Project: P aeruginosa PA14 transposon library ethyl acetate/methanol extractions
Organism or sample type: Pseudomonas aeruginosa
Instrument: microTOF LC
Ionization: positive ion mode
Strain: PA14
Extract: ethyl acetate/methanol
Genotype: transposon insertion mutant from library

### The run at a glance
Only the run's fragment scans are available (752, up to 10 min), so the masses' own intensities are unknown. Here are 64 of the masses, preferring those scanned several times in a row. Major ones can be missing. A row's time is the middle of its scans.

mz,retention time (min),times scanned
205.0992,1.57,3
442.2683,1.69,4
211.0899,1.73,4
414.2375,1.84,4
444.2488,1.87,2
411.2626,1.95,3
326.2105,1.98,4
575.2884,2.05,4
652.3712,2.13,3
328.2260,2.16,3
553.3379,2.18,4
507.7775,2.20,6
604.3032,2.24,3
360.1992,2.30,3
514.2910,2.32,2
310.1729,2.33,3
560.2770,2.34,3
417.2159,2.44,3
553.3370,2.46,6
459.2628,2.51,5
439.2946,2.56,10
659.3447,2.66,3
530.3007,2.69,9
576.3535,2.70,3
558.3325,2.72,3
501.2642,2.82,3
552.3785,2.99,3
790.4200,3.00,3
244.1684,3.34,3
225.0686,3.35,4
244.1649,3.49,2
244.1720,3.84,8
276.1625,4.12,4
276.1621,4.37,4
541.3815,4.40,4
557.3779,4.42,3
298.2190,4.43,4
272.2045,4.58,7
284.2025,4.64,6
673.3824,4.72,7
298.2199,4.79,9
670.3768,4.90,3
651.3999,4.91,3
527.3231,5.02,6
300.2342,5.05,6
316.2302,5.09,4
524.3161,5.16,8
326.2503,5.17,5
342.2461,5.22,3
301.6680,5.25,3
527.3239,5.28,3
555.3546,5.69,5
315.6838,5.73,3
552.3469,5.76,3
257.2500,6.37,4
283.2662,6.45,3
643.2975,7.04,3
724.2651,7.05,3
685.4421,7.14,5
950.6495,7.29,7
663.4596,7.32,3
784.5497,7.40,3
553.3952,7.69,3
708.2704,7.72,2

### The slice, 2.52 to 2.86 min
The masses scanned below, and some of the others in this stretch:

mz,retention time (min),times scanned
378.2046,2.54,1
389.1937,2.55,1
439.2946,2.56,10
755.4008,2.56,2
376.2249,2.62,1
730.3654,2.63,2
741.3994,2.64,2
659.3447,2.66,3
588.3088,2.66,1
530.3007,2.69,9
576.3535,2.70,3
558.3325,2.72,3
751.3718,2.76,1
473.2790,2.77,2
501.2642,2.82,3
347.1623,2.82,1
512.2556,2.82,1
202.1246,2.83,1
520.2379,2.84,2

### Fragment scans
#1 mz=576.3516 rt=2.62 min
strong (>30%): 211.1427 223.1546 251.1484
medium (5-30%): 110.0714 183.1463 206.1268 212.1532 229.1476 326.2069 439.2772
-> Tentative composition C28H46N7O6+.
Chance of each structure for C28H45N7O6 [M+H]+: CC(C)CC(NC(=O)C1CCCN1C(=O)C(CC(C)C)NC(=O)C(N)Cc1cnc[nH]1)C(=O)N1CCCC1C(=O)O, p=0.17; CC(C)CC(N)C(=O)NC(Cc1cnc[nH]1)C(=O)N1CCCC1C(=O)NC(CC(C)C)C(=O)N1CCCC1C(=O)O (in silico), p=0.08; something else, p=0.75
Fragment ions: m/z 110.0714 C5H8N3+; m/z 211.1427 C11H19N2O2+

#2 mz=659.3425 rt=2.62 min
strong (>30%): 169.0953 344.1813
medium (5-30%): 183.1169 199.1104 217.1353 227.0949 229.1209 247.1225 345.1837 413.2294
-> Likely formula C32H46N6O9 ([M+H]+, ion C32H47N6O9+). Likely class: Carboxylic acids and derivatives. This scan alone may not settle the call.
Chance of each structure for C32H46N6O9 [M+H]+: CC(N)C(=O)N1CCCC1C(=O)NC(Cc1ccccc1)C(=O)N1CCCC1C(=O)NC(CCC(=O)O)C(=O)NC(C(=O)O)C(C)C (in silico), p=0.20; something else, p=0.80
Fragment ions: m/z 183.1169 C14H15+; m/z 199.1104 C14H15O+; m/z 217.1353 C13H17N2O+; m/z 227.0949 C12H11N4O+; m/z 247.1225 C17H15N2+

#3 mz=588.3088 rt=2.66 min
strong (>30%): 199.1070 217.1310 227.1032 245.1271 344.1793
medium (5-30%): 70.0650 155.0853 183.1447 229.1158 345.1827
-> Likely formula C29H41N5O8 ([M+H]+, ion C29H42N5O8+). This scan alone may not settle the call.
Fragment ions: m/z 70.0650 C4H8N+; m/z 155.0853 C12H11+; m/z 199.1070 C9H15N2O3+; m/z 227.1032 C10H15N2O4+

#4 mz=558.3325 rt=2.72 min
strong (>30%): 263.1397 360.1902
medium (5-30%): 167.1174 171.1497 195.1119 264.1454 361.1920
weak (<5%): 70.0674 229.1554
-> [M+H]+ of C29H43N5O6; probably CC(C)C(N)C(=O)NC(C(=O)N1CCCC1C(=O)N1CCCC1C(=O)NC(Cc1ccccc1)C(=O)O)C(C)C or a near isomer. Likely class: Polypeptides.
Fragment ions: m/z 167.1174 C9H15N2O+; m/z 171.1497 C9H19N2O+; m/z 195.1119 C10H15N2O2+; m/z 263.1397 C14H19N2O3+

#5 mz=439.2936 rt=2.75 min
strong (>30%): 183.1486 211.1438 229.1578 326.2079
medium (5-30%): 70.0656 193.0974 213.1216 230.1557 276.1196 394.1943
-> Likely formula C22H38N4O5 ([M+H]+, ion C22H39N4O5+). Likely class: Polypeptides. This scan alone may not settle the call.
Fragment ions: m/z 70.0656 C4H8N+; m/z 183.1486 C10H19N2O+; m/z 193.0974 C10H13N2O2+; m/z 211.1438 C11H19N2O2+; m/z 229.1578 C16H21O+; m/z 230.1557 C15H20NO+

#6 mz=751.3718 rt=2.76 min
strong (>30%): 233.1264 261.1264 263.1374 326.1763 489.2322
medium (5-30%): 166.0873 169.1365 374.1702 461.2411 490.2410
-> [M+H]+ of C38H50N6O10; a weak lead is CC(C)C(NC(=O)C1CCCN1C(=O)C(N)Cc1ccc(O)cc1)C(=O)NC(CCC(=O)O)C(=O)N1CCCC1C(=O)NC(Cc1ccccc1)C(=O)O or something close to it.
Fragment ions: m/z 166.0873 C9H12NO2+; m/z 326.1763 C20H24NO3+

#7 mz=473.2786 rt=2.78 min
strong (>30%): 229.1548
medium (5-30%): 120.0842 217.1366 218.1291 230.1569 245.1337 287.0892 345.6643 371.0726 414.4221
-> Likely formula C25H36N4O5 ([M+H]+, ion C25H37N4O5+). This scan alone may not settle the call.
Chance of each structure for C25H36N4O5 [M+H]+: CCC(C)C(NC(=O)C1CCCN1C(=O)C(Cc1ccccc1)NC(=O)C1CCCN1)C(=O)O (in silico), p=0.15; CC(C)CC(NC(=O)C1CCCN1C(=O)C(Cc1ccccc1)NC(=O)C1CCCN1)C(=O)O (in silico), p=0.03; something else, p=0.82
Fragment ions: m/z 218.1291 C12H16N3O+; m/z 229.1548 C11H21N2O3+; m/z 245.1337 C19H17+; m/z 287.0892 C16H15O5+

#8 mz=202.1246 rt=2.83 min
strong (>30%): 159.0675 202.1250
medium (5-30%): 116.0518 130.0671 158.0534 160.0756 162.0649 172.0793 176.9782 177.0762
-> [M+H]+ of C13H15NO; best candidate, uncertain: 2-butyl-1H-quinolin-4-one, CCCCc1cc(=O)c2ccccc2[nH]1. This scan alone may not settle the call.
Chance of each structure for C13H15NO [M+H]+: 2-butyl-1H-quinolin-4-one, CCCCc1cc(=O)c2ccccc2[nH]1, p=0.51; 2-(2-methylpropyl)-1H-quinolin-4-one, CC(C)Cc1cc(=O)c2ccccc2[nH]1, p=0.05; 3-butyl-1H-quinolin-4-one, CCCCc1c[nH]c2ccccc2c1=O, p=0.03; something else, p=0.41
Fragment ions: m/z 160.0756 C10H10NO+ loss of C3H6; m/z 202.1250 precursor

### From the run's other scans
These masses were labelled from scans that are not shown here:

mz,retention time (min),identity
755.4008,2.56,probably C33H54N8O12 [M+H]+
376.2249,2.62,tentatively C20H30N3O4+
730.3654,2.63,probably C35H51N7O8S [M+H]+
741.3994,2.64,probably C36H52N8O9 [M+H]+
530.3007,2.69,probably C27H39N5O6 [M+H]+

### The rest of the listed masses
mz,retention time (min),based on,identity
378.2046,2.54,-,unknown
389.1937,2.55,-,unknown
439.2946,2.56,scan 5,probably C22H38N4O5 [M+H]+
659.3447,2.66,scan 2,probably C32H46N6O9 [M+H]+
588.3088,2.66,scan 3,probably C29H41N5O8 [M+H]+
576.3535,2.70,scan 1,tentatively C28H46N7O6+
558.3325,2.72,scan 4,"likely CC(C)C(N)C(=O)NC(C(=O)N1CCCC1C(=O)N1CCCC1C(=O)NC(Cc1ccccc1)C(=O)O)C(C)C or an isomer, C29H43N5O6 [M+H]+"
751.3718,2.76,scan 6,"tentatively CC(C)C(NC(=O)C1CCCN1C(=O)C(N)Cc1ccc(O)cc1)C(=O)NC(CCC(=O)O)C(=O)N1CCCC1C(=O)NC(Cc1ccccc1)C(=O)O or an isomer, C38H50N6O10 [M+H]+"
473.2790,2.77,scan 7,probably C25H36N4O5 [M+H]+
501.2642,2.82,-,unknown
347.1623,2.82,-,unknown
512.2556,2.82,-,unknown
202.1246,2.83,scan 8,"tentatively 2-butyl-1H-quinolin-4-one, C13H15NO [M+H]+"
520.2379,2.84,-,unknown